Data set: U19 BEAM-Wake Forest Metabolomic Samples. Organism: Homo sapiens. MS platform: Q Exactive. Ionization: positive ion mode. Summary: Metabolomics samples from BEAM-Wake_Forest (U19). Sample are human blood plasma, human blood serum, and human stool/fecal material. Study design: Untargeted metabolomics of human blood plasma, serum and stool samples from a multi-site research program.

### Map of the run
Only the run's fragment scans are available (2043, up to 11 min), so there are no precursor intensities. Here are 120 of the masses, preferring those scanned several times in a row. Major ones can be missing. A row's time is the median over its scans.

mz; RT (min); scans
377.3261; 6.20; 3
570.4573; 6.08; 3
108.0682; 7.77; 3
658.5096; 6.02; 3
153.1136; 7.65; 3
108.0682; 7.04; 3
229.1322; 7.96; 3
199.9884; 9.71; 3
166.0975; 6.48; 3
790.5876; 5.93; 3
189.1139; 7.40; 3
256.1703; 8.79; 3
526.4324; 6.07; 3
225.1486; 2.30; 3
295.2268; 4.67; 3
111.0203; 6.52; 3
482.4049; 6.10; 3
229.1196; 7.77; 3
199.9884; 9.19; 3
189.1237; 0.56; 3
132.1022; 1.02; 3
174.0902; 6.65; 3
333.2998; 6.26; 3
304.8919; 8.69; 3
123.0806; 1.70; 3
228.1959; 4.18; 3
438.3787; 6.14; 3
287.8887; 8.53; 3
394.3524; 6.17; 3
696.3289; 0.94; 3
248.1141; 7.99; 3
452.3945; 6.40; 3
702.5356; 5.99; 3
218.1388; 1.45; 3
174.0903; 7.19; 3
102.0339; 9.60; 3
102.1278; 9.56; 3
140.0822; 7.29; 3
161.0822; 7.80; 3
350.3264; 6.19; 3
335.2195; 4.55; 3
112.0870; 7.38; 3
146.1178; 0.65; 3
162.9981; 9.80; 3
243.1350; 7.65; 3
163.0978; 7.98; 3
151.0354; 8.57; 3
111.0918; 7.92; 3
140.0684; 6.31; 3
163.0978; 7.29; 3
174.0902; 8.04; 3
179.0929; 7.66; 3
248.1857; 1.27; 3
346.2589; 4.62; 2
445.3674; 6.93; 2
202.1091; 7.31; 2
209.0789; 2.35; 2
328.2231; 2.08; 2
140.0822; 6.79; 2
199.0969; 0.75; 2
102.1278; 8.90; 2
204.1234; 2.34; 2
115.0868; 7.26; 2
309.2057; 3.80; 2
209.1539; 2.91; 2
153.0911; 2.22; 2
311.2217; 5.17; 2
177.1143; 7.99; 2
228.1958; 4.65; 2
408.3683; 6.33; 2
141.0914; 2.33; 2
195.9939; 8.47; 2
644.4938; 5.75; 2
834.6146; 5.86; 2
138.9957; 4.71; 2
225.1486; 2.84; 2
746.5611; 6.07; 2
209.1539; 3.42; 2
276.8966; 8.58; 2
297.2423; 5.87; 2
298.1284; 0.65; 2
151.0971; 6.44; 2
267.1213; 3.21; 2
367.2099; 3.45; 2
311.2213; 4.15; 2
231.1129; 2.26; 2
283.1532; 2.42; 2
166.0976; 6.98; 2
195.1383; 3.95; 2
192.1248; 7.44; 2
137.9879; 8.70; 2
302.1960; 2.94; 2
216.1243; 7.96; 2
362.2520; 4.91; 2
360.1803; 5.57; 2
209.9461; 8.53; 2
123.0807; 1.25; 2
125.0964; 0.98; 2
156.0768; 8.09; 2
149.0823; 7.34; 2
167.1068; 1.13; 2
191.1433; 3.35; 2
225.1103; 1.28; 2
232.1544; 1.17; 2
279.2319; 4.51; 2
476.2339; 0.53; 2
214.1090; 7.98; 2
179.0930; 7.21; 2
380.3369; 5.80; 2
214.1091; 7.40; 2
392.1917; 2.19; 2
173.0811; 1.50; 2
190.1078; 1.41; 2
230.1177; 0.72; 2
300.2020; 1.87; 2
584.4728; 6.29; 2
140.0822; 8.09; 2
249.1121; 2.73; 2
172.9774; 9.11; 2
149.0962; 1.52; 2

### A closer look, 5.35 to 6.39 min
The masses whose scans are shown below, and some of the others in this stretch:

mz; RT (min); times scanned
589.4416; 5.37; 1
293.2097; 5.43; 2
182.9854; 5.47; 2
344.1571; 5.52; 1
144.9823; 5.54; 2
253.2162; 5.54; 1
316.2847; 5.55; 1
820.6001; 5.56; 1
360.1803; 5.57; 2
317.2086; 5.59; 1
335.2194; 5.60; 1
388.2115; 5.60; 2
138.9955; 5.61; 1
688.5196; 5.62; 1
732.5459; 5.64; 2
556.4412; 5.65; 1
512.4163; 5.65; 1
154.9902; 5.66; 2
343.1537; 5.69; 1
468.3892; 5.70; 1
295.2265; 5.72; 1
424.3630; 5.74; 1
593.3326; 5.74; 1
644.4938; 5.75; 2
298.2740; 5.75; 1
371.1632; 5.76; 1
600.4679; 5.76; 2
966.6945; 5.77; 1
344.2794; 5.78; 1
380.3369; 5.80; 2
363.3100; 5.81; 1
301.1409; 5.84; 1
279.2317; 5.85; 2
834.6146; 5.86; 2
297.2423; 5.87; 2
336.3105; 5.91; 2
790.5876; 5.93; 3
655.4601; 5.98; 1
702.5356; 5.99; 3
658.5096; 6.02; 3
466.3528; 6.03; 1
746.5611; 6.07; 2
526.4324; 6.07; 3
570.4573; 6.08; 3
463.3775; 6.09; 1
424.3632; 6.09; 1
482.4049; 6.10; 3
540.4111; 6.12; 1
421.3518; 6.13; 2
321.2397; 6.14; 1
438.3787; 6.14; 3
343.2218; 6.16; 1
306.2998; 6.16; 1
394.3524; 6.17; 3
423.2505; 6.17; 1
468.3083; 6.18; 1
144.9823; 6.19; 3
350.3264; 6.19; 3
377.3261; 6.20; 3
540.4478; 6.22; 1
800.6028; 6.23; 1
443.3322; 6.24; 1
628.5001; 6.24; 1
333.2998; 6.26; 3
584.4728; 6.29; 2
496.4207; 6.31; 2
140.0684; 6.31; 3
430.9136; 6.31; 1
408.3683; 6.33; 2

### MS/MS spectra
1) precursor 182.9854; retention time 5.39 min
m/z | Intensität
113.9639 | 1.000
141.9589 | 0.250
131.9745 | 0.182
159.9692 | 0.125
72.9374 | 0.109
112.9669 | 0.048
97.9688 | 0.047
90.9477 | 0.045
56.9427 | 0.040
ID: Reads as inorganic or metal-containing ion.

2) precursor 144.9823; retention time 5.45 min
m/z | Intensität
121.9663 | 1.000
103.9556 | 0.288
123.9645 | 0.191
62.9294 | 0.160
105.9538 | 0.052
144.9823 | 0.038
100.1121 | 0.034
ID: Reads as inorganic or metal-containing ion.

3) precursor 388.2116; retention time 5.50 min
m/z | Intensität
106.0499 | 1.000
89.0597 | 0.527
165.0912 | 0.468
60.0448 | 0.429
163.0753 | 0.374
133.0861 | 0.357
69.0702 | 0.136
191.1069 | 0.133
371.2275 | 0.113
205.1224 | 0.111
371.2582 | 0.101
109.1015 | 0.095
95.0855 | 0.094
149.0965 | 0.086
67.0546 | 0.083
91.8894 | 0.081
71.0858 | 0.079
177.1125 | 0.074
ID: Ion formula C22H30NO5+; adduct and structure open. This scan alone may not settle the call.
Annotated peaks:
67.0546 = C5H7+
69.0702 = C5H9+
71.0858 = C5H11+
95.0855 = C7H11+
109.1015 = C8H13+
149.0965 = C10H13O+
163.0753 = C10H11O2+
165.0912 = C10H13O2+
191.1069 = C12H15O2+
205.1224 = C13H17O2+

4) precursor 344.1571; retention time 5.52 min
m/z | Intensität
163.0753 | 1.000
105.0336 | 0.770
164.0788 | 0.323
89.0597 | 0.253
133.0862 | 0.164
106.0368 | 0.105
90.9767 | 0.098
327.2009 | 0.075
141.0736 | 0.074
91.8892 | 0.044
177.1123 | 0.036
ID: [M+H]+ of C20H22O5; best candidate, uncertain: Di(propylene glycol) dibenzoate, CC(COCC(C)OC(=O)c1ccccc1)OC(=O)c1ccccc1. Likely class: Benzene and substituted derivatives. The selected precursor is its M+1 isotope peak.

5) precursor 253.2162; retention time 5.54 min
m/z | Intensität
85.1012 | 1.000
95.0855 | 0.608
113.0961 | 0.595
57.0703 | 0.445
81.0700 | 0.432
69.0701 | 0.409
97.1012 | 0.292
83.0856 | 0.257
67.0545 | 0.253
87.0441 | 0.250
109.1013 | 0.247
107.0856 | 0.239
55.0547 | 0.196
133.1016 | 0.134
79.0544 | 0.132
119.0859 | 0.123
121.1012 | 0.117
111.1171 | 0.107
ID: [M+H-H2O]+ of C16H30O3; best candidate, uncertain: 10-keto palmitic acid, CCCCCCC(=O)CCCCCCCCC(=O)O. Likely class: Fatty Acyls.
Candidates for C16H30O3 [M+H-H2O]+, with the chance of each:
10-keto palmitic acid, CCCCCCC(=O)CCCCCCCCC(=O)O: 58%
other: 42%
Annotated peaks:
55.0547 = C4H7+
57.0703 = C4H9+
67.0545 = C5H7+
69.0701 = C5H9+
79.0544 = C6H7+
81.0700 = C6H9+
83.0856 = C6H11+
85.1012 = C6H13+
87.0441 = C4H7O2+
95.0855 = C7H11+
97.1012 = C7H13+
107.0856 = C8H11+
109.1013 = C8H13+
111.1171 = C8H15+
113.0961 = C7H13O+
119.0859 = C9H11+
121.1012 = C9H13+
133.1016 = C10H13+

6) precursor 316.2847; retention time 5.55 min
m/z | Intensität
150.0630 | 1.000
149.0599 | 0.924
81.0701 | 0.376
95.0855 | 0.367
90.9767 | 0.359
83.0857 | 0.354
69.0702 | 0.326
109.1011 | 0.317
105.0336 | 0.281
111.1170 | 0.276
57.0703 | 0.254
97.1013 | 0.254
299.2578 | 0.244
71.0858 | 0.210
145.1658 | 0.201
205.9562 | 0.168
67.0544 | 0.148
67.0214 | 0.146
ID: C18H38NO3+; most likely C18H34O3 as [M+NH4]+. No structure assigned. Likely class: Fatty Acyls.
Candidates for C18H34O3 [M+NH4]+, with the chance of each:
12-Oxooctadecanoic acid, CCCCCCC(=O)CCCCCCCCCCC(=O)O: 7%
2-oxoethyl hexadecanoate, CCCCCCCCCCCCCCCC(=O)OCC=O: 4%
16-oxohexadecyl acetate, CC(=O)OCCCCCCCCCCCCCCCC=O: 4%
other: 85%
Annotated peaks:
57.0703 = C4H9+
67.0544 = C5H7+
69.0702 = C5H9+
71.0858 = C5H11+
81.0701 = C6H9+
83.0857 = C6H11+
95.0855 = C7H11+
97.1013 = C7H13+
109.1011 = C8H13+
111.1170 = C8H15+
299.2578 = C18H35O3+ (NH3 lost)

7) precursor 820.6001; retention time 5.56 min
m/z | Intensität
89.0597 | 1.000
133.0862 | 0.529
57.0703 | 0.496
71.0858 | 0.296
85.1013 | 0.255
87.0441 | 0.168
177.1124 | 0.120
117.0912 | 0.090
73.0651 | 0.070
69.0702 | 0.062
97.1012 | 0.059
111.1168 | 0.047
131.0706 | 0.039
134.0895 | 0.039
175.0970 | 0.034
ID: C40H86NO15+; most likely C40H82O15 as [M+NH4]+. No structure assigned.
Candidates for C40H82O15 [M+NH4]+, with the chance of each:
CCCCCCCCCCCCOCCOCCOCCOCCOCCOCCOCCOCCOCCOCCOCCOCCOCCOCCO: 42%
other: 58%
Annotated peaks:
57.0703 = C4H9+
69.0702 = C5H9+
71.0858 = C5H11+
73.0651 = C4H9O+
85.1013 = C6H13+
87.0441 = C4H7O2+
89.0597 = C4H9O2+
97.1012 = C7H13+
111.1168 = C8H15+
117.0912 = C6H13O2+
133.0862 = C6H13O3+
177.1124 = C8H17O4+

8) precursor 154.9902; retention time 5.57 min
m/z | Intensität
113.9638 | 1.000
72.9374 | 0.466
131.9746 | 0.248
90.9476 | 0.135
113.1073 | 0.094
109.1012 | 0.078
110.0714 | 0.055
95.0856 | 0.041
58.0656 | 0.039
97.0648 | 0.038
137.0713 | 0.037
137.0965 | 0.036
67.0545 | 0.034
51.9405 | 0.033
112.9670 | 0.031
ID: Reads as inorganic or metal-containing ion.

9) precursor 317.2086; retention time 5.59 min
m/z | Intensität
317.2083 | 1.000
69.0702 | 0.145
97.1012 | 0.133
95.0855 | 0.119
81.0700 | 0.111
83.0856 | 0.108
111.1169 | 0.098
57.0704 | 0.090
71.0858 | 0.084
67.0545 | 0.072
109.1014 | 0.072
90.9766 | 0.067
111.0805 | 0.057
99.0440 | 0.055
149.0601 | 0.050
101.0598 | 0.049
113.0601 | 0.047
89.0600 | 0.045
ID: Tentative composition C18H30NaO3+. This scan alone may not settle the call.
Annotated peaks:
57.0704 = C4H9+
67.0545 = C5H7+
69.0702 = C5H9+
71.0858 = C5H11+
81.0700 = C6H9+
83.0856 = C6H11+
95.0855 = C7H11+
97.1012 = C7H13+
99.0440 = C5H7O2+
101.0598 = C5H9O2+
109.1014 = C8H13+
111.0805 = C7H11O+
111.1169 = C8H15+
113.0601 = C6H9O2+
149.0601 = C9H9O2+
317.2083 = C18H30NaO3+ precursor

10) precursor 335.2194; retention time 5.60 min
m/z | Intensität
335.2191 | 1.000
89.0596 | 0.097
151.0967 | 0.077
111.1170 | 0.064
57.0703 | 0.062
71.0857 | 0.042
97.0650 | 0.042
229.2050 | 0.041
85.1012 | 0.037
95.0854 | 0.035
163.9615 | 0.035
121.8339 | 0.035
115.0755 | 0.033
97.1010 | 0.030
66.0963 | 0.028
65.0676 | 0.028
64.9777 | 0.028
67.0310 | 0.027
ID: Tentative composition C18H32NaO4+. Another ion of the same compound would help confirm this.
Annotated peaks:
57.0703 = C4H9+
71.0857 = C5H11+
85.1012 = C6H13+
95.0854 = C7H11+
97.0650 = C6H9O+
97.1010 = C7H13+
111.1170 = C8H15+
115.0755 = C6H11O2+
151.0967 = C6H15O4+
335.2191 = C18H32NaO4+ precursor

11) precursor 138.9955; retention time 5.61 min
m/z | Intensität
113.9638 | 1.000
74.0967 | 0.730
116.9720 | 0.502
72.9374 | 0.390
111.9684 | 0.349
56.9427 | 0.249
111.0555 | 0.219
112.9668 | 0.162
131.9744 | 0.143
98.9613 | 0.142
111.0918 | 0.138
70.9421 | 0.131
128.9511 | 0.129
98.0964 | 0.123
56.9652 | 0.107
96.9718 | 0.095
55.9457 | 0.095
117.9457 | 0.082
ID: Reads as inorganic or metal-containing ion.

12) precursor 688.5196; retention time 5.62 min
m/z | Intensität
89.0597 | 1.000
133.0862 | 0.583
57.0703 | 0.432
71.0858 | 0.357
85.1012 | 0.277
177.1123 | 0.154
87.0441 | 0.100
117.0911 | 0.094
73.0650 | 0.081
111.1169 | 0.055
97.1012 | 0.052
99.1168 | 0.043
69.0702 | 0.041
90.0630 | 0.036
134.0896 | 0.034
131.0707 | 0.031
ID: Tentatively CCCCCCCCCCCCOCCOCCOCCOCCOCCOCCOCCOCCOCCOCCOCCO or a related isomer (C34H70O12, [M+NH4]+). Likely class: Organooxygen compounds.
Annotated peaks:
57.0703 = C4H9+
69.0702 = C5H9+
71.0858 = C5H11+
73.0650 = C4H9O+
85.1012 = C6H13+
87.0441 = C4H7O2+
89.0597 = C4H9O2+
97.1012 = C7H13+
99.1168 = C7H15+
111.1169 = C8H15+
117.0911 = C6H13O2+
133.0862 = C6H13O3+
177.1123 = C8H17O4+

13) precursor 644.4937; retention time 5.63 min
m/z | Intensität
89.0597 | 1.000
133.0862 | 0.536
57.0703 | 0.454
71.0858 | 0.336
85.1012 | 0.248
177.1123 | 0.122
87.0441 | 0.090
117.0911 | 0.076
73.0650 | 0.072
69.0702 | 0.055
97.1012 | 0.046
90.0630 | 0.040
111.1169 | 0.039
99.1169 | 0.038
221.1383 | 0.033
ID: Tentatively CCCCCCCCCCCCOCCOCCOCCOCCOCCOCCOCCOCCOCCOCCO or a related isomer (C32H66O11, [M+NH4]+). Likely class: Organooxygen compounds.
Annotated peaks:
57.0703 = C4H9+
69.0702 = C5H9+
71.0858 = C5H11+
73.0650 = C4H9O+
85.1012 = C6H13+
87.0441 = C4H7O2+
89.0597 = C4H9O2+
97.1012 = C7H13+
117.0911 = C6H13O2+
133.0862 = C6H13O3+
177.1123 = C8H17O4+

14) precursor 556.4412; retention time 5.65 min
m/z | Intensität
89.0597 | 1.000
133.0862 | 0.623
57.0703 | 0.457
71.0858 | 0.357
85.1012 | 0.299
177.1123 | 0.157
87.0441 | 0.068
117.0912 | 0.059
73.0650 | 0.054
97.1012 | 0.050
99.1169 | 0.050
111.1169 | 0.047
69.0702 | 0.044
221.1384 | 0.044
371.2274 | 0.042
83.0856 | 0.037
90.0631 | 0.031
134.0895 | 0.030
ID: [M+NH4]+ of C28H58O9; probably Octaethylene glycol monododecyl ether, CCCCCCCCCCCCOCCOCCOCCOCCOCCOCCOCCOCCO or a near isomer. Likely class: Organooxygen compounds.
Annotated peaks:
57.0703 = C4H9+
69.0702 = C5H9+
71.0858 = C5H11+
73.0650 = C4H9O+
85.1012 = C6H13+
87.0441 = C4H7O2+
89.0597 = C4H9O2+
97.1012 = C7H13+
99.1169 = C7H15+
111.1169 = C8H15+
117.0912 = C6H13O2+
133.0862 = C6H13O3+
177.1123 = C8H17O4+
221.1384 = C10H21O5+
371.2274 = C16H35O9+

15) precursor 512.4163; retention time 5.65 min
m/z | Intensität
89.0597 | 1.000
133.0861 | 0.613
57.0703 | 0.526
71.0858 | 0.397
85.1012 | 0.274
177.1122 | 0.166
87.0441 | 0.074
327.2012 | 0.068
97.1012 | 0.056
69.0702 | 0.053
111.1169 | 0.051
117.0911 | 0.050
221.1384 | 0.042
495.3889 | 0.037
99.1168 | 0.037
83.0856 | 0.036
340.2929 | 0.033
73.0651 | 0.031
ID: Tentatively Dodecylheptaglycol, CCCCCCCCCCCCOCCOCCOCCOCCOCCOCCOCCO or a related isomer (C26H54O8, [M+NH4]+). Likely class: Organooxygen compounds.
Annotated peaks:
57.0703 = C4H9+
69.0702 = C5H9+
71.0858 = C5H11+
85.1012 = C6H13+
87.0441 = C4H7O2+
89.0597 = C4H9O2+
97.1012 = C7H13+
111.1169 = C8H15+
117.0911 = C6H13O2+
133.0861 = C6H13O3+
177.1122 = C8H17O4+
221.1384 = C10H21O5+
327.2012 = C14H31O8+

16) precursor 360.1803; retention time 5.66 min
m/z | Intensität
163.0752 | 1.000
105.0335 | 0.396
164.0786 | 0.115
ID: [M+NH4]+ of C20H22O5; best candidate, uncertain: Di(propylene glycol) dibenzoate, CC(COCC(C)OC(=O)c1ccccc1)OC(=O)c1ccccc1. Likely class: Benzene and substituted derivatives.
Candidates for C20H22O5 [M+NH4]+, with the chance of each:
Di(propylene glycol) dibenzoate, CC(COCC(C)OC(=O)c1ccccc1)OC(=O)c1ccccc1: 63%
2-(2-benzoyloxypropoxy)propyl benzoate, CC(COC(=O)c1ccccc1)OCC(C)OC(=O)c1ccccc1: 14%
2-(1-benzoyloxypropan-2-yloxy)propyl benzoate, CC(COC(=O)c1ccccc1)OC(C)COC(=O)c1ccccc1: 6%
3-(3-benzoyloxypropoxy)propyl benzoate, O=C(OCCCOCCCOC(=O)c1ccccc1)c1ccccc1: 4%
other: 13%
Annotated peaks:
105.0335 = C7H5O+
163.0752 = C10H11O2+

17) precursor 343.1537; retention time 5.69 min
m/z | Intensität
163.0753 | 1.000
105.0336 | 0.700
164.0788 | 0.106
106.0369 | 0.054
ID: [M+H]+ of C20H22O5; best candidate, uncertain: Di(propylene glycol) dibenzoate, CC(COCC(C)OC(=O)c1ccccc1)OC(=O)c1ccccc1. Likely class: Benzene and substituted derivatives.
Candidates for C20H22O5 [M+H]+, with the chance of each:
Di(propylene glycol) dibenzoate, CC(COCC(C)OC(=O)c1ccccc1)OC(=O)c1ccccc1: 61%
2-(2-benzoyloxypropoxy)propyl benzoate, CC(COC(=O)c1ccccc1)OCC(C)OC(=O)c1ccccc1: 11%
3-(3-benzoyloxypropoxy)propyl benzoate, O=C(OCCCOCCCOC(=O)c1ccccc1)c1ccccc1: 10%
2-(1-benzoyloxypropan-2-yloxy)propyl benzoate, CC(COC(=O)c1ccccc1)OC(C)COC(=O)c1ccccc1: 9%
other: 9%
Annotated peaks:
105.0336 = C7H5O+
163.0753 = C10H11O2+

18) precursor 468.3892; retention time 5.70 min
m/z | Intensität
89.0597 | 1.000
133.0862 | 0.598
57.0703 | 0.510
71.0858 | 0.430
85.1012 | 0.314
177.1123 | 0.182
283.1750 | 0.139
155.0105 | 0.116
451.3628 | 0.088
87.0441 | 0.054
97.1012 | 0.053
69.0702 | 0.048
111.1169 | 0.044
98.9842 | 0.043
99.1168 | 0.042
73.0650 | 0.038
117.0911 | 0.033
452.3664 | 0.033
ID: Tentatively Hexaethylene glycol monododecyl ether, CCCCCCCCCCCCOCCOCCOCCOCCOCCOCCO or a related isomer (C24H50O7, [M+NH4]+). Likely class: Organooxygen compounds.
Annotated peaks:
57.0703 = C4H9+
69.0702 = C5H9+
71.0858 = C5H11+
85.1012 = C6H13+
87.0441 = C4H7O2+
97.1012 = C7H13+
99.1168 = C7H15+
111.1169 = C8H15+
283.1750 = C12H27O7+
451.3628 = C24H51O7+ (NH3 lost)

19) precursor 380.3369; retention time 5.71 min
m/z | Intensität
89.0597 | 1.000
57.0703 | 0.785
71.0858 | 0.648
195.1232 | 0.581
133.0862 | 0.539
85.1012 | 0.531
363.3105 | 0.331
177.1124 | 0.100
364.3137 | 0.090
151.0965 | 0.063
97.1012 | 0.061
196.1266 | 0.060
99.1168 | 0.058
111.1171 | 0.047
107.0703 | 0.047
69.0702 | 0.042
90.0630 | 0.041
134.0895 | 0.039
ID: [M+NH4]+ of C20H42O5; probably 3,6,9,12-Tetraoxatetracosan-1-ol, CCCCCCCCCCCCOCCOCCOCCOCCO or a near isomer. Likely class: Organooxygen compounds.
Annotated peaks:
57.0703 = C4H9+
69.0702 = C5H9+
71.0858 = C5H11+
85.1012 = C6H13+
97.1012 = C7H13+
99.1168 = C7H15+
107.0703 = C4H11O3+
111.1171 = C8H15+
151.0965 = C6H15O4+
195.1232 = C8H19O5+
363.3105 = C20H43O5+ (NH3 lost)

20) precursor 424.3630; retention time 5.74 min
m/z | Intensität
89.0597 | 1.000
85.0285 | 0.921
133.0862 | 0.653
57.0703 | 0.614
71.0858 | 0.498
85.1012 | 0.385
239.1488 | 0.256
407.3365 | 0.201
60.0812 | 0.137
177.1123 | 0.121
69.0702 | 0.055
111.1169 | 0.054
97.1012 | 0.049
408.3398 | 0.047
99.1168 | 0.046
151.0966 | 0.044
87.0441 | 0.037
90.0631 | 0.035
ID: Tentatively Laureth-5, CCCCCCCCCCCCOCCOCCOCCOCCOCCO or a related isomer (C22H46O6, [M+NH4]+). Likely class: Organooxygen compounds.
Annotated peaks:
57.0703 = C4H9+
69.0702 = C5H9+
71.0858 = C5H11+
85.0285 = C4H5O2+
85.1012 = C6H13+
97.1012 = C7H13+
99.1168 = C7H15+
111.1169 = C8H15+
151.0966 = C6H15O4+
239.1488 = C10H23O6+
407.3365 = C22H47O6+ (NH3 lost)

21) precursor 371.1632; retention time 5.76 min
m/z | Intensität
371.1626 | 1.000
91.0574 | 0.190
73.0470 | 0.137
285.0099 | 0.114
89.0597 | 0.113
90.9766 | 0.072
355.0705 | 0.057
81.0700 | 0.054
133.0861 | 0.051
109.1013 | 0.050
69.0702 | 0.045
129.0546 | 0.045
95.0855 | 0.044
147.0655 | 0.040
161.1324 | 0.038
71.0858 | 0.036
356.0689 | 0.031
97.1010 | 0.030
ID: By mass alone: 161.1324 C12H17+, 147.0655 C6H11O4+, 133.0861 C6H13O3+, 129.0546 C6H9O3+, 109.1013 C8H13+, 97.1010 C7H13+, 95.0855 C7H11+, 89.0597 C4H9O2+, 81.0700 C6H9+, 71.0858 C5H11+, 69.0702 C5H9+. Commonly read as 133.0861 (polyethylene glycol unit), 89.0597 (polyethylene glycol unit), though other structures fit. No confident formula. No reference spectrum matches.

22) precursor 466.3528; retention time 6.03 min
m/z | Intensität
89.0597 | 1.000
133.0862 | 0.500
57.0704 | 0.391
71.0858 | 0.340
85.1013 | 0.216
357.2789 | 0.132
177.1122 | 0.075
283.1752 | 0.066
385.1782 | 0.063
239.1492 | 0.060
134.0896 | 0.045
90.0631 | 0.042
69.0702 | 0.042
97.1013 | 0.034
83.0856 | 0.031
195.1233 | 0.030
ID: Tentative composition C27H48NO5+.
Annotated peaks:
57.0704 = C4H9+
69.0702 = C5H9+
71.0858 = C5H11+
85.1013 = C6H13+
357.2789 = C24H37O2+

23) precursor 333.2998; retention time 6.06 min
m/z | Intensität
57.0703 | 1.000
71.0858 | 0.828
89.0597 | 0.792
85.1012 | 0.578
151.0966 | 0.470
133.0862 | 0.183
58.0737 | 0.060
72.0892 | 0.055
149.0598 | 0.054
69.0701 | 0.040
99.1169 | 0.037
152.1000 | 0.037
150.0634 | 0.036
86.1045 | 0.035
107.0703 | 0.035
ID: Tentatively 2-[2-(2-tridecoxyethoxy)ethoxy]ethanol, CCCCCCCCCCCCCOCCOCCOCCO or a related isomer (C19H40O4, [M+H]+). Likely class: Organooxygen compounds.
Annotated peaks:
57.0703 = C4H9+
69.0701 = C5H9+
71.0858 = C5H11+
85.1012 = C6H13+
151.0966 = C6H15O4+

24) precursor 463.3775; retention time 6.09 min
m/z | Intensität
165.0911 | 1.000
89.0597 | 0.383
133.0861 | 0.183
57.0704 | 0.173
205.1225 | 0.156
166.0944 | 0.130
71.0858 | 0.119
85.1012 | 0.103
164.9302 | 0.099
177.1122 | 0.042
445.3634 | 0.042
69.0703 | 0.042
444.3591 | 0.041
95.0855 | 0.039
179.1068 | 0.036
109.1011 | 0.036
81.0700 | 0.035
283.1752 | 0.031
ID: C29H51O4+; most likely C29H50O4 as [M+H]+. No structure assigned. Likely class: Prenol lipids.
Annotated peaks:
57.0704 = C4H9+
69.0703 = C5H9+
71.0858 = C5H11+
85.1012 = C6H13+
165.0911 = C10H13O2+
205.1225 = C13H17O2+

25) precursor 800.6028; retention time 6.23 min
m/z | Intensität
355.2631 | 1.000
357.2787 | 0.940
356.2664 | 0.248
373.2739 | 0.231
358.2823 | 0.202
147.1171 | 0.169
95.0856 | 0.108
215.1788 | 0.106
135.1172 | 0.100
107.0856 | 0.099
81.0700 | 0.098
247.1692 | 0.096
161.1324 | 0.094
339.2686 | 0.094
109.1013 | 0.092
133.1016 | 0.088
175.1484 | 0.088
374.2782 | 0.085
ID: Tentatively CC(CCC(=O)O)C1CCC2C3C(O)CC4CC(OC(=O)CCC(C)C5CCC6C7C(O)CC8CC(O)CCC8(C)C7CC(O)C56C)CCC4(C)C3CCC12C or a related isomer (C48H78O8, [M+NH4]+). Likely class: Steroids and steroid derivatives.
Candidates for C48H78O8 [M+NH4]+, with the chance of each:
CC(CCC(=O)O)C1CCC2C3C(O)CC4CC(OC(=O)CCC(C)C5CCC6C7C(O)CC8CC(O)CCC8(C)C7CC(O)C56C)CCC4(C)C3CCC12C: 20%
CC(CCC(=O)OC1CCC2(C)C(C1)CC(O)C1C2CC(O)C2(C)C(C(C)CCC(=O)O)CCC12)C1CCC2C3C(O)CC4CC(O)CCC4(C)C3CCC12C: 11%
CC(CCC(=O)OC1CCC2(C)C(C1)CC(O)C1C2CC(O)C2(C)C(C(C)CCC(=O)O)CCC12)C1CCC2C3CCC4CC(O)CCC4(C)C3CC(O)C12C: 5%
other: 64%
Annotated peaks:
81.0700 = C6H9+
95.0856 = C7H11+
107.0856 = C8H11+
109.1013 = C8H13+
133.1016 = C10H13+
135.1172 = C10H15+
147.1171 = C11H15+
161.1324 = C12H17+
175.1484 = C13H19+
215.1788 = C16H23+
247.1692 = C16H23O2+
339.2686 = C24H35O+
355.2631 = C24H35O2+
357.2787 = C24H37O2+
373.2739 = C24H37O3+

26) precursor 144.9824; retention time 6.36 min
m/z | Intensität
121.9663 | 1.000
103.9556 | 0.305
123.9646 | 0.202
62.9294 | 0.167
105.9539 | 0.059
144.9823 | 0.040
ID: Reads as inorganic or metal-containing ion.

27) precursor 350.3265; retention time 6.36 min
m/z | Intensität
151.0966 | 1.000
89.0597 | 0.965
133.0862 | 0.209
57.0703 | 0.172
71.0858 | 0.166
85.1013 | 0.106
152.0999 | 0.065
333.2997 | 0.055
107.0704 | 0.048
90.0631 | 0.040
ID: This mass peaks at the same time as that of scan 23, and together they fit one molecule, C19H40O4, as [M+H]+ there and [M+NH4]+ here. Tentatively 2-[2-(2-tridecoxyethoxy)ethoxy]ethanol, CCCCCCCCCCCCCOCCOCCOCCO or a related isomer (C19H40O4, [M+NH4]+). Likely class: Organooxygen compounds.
Annotated peaks:
57.0703 = C4H9+
71.0858 = C5H11+
85.1013 = C6H13+
107.0704 = C4H11O3+
151.0966 = C6H15O4+
333.2997 = C19H41O4+ (NH3 lost)

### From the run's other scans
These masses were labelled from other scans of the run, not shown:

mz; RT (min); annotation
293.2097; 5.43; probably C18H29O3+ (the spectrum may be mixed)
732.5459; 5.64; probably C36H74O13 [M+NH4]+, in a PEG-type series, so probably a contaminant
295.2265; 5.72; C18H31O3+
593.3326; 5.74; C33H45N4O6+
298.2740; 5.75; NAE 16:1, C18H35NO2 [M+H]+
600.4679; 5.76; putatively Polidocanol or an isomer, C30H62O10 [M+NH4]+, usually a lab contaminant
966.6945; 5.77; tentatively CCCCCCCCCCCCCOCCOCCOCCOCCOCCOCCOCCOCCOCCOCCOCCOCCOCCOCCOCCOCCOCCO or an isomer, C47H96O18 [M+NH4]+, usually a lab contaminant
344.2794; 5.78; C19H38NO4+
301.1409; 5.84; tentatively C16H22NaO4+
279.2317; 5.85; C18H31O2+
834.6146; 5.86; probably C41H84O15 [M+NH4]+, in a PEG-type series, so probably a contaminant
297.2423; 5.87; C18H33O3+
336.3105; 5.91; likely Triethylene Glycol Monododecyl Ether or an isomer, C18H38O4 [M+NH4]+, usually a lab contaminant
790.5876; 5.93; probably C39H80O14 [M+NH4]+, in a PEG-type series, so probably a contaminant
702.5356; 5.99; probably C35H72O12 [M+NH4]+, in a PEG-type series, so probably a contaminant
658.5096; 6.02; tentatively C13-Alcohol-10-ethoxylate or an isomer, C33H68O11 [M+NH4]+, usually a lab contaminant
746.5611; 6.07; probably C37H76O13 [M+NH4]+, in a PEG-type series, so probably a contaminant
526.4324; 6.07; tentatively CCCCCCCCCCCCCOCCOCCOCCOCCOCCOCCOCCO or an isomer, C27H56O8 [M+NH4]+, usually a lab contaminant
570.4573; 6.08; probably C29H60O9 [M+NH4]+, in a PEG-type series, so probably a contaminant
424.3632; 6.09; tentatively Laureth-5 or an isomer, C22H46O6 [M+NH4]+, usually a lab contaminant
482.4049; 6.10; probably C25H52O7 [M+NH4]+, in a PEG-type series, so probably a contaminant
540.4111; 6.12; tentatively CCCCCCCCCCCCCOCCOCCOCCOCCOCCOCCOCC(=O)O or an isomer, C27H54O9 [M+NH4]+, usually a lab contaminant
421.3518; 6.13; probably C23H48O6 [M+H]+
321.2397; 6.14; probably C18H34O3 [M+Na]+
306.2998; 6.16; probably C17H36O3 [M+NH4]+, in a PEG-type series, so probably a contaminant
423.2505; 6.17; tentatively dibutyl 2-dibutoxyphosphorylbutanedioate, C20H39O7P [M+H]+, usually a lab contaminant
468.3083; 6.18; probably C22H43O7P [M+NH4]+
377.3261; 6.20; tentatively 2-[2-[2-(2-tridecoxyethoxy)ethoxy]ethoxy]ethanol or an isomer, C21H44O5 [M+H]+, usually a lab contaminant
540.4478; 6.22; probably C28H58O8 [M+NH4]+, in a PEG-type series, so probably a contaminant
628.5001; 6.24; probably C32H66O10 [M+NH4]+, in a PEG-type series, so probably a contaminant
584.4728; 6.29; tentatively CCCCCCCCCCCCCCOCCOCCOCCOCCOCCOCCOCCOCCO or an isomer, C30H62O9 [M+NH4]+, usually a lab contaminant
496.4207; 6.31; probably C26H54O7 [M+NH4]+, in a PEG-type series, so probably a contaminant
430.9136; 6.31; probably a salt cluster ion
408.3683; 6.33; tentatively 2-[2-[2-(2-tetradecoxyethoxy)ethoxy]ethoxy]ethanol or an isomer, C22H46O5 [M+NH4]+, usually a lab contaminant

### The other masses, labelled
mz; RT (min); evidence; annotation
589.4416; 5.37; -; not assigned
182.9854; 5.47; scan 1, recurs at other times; probably an inorganic or metal-containing ion (perhaps background, or a peak's tail)
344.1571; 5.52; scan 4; perhaps an isotope peak of C20H23O5+
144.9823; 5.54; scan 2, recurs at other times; probably an inorganic or metal-containing ion (perhaps background, or a peak's tail)
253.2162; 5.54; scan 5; tentatively 10-keto palmitic acid, C16H30O3 [M+H-H2O]+
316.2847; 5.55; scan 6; probably C18H34O3 [M+NH4]+
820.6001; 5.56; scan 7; probably C40H82O15 [M+NH4]+, in a PEG-type series, so probably a contaminant
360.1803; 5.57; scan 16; tentatively Di(propylene glycol) dibenzoate, C20H22O5 [M+NH4]+, usually a lab contaminant
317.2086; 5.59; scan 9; tentatively C18H30NaO3+
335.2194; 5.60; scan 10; tentatively C18H32NaO4+
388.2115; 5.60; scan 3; probably C22H30NO5+
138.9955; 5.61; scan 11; probably an inorganic or metal-containing ion
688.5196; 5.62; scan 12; tentatively CCCCCCCCCCCCOCCOCCOCCOCCOCCOCCOCCOCCOCCOCCOCCO or an isomer, C34H70O12 [M+NH4]+, usually a lab contaminant
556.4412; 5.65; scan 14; likely Octaethylene glycol monododecyl ether or an isomer, C28H58O9 [M+NH4]+, usually a lab contaminant
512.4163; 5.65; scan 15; tentatively Dodecylheptaglycol or an isomer, C26H54O8 [M+NH4]+, usually a lab contaminant
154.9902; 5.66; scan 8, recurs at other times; probably an inorganic or metal-containing ion (perhaps background, or a peak's tail)
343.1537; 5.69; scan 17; tentatively Di(propylene glycol) dibenzoate, C20H22O5 [M+H]+, usually a lab contaminant
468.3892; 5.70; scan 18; tentatively Hexaethylene glycol monododecyl ether or an isomer, C24H50O7 [M+NH4]+, usually a lab contaminant
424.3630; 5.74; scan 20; tentatively Laureth-5 or an isomer, C22H46O6 [M+NH4]+, usually a lab contaminant
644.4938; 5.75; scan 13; tentatively CCCCCCCCCCCCOCCOCCOCCOCCOCCOCCOCCOCCOCCOCCO or an isomer, C32H66O11 [M+NH4]+, usually a lab contaminant
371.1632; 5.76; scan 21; not assigned
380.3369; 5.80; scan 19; likely 3,6,9,12-Tetraoxatetracosan-1-ol or an isomer, C20H42O5 [M+NH4]+, usually a lab contaminant
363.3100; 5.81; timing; probably [M+H]+ of the molecule that gives 380.3369 (likely 3,6,9,12-Tetraoxatetracosan-1-ol or an isomer), usually a lab contaminant
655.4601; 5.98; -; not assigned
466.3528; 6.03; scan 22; tentatively C27H48NO5+
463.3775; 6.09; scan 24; probably C29H50O4 [M+H]+
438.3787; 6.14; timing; probably [M+NH4]+ of the molecule that gives 421.3518 (C23H48O6)
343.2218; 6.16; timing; probably [M+2Na-H]+ of the molecule that gives 321.2397 (C18H34O3)
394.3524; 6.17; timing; probably [M+NH4]+ of the molecule that gives 377.3261 (C21H44O5), usually a lab contaminant
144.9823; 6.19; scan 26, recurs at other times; probably an inorganic or metal-containing ion (perhaps background, or a peak's tail)
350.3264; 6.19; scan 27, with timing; probably [M+NH4]+ of the molecule that gives 333.2998 (tentatively 2-[2-(2-tridecoxyethoxy)ethoxy]ethanol or an isomer), usually a lab contaminant
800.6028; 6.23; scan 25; tentatively CC(CCC(=O)O)C1CCC2C3C(O)CC4CC(OC(=O)CCC(C)C5CCC6C7C(O)CC8CC(O)CCC8(C)C7CC(O)C56C)CCC4(C)C3CCC12C or an isomer, C48H78O8 [M+NH4]+
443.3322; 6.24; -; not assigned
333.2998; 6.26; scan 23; tentatively 2-[2-(2-tridecoxyethoxy)ethoxy]ethanol or an isomer, C19H40O4 [M+H]+, usually a lab contaminant
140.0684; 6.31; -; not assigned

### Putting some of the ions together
- At 5.80 min, 2 masses probably come from one molecule, likely 3,6,9,12-Tetraoxatetracosan-1-ol or an isomer (C20H42O5), usually a lab contaminant: 380.3369 [M+NH4]+ and 363.3100 [M+H]+.
- At 6.13 min, 2 masses probably come from one molecule, C23H48O6: 421.3518 [M+H]+ and 438.3787 [M+NH4]+.
- At 6.14 min, 2 masses probably come from one molecule, C18H34O3: 321.2397 [M+Na]+ and 343.2218 [M+2Na-H]+.
- At 6.20 min, 2 masses probably come from one molecule, tentatively 2-[2-[2-(2-tridecoxyethoxy)ethoxy]ethoxy]ethanol or an isomer (C21H44O5), usually a lab contaminant: 377.3261 [M+H]+ and 394.3524 [M+NH4]+.
- At 6.26 min, 2 masses probably come from one molecule, tentatively 2-[2-(2-tridecoxyethoxy)ethoxy]ethanol or an isomer (C19H40O4), usually a lab contaminant: 333.2998 [M+H]+ and 350.3264 [M+NH4]+.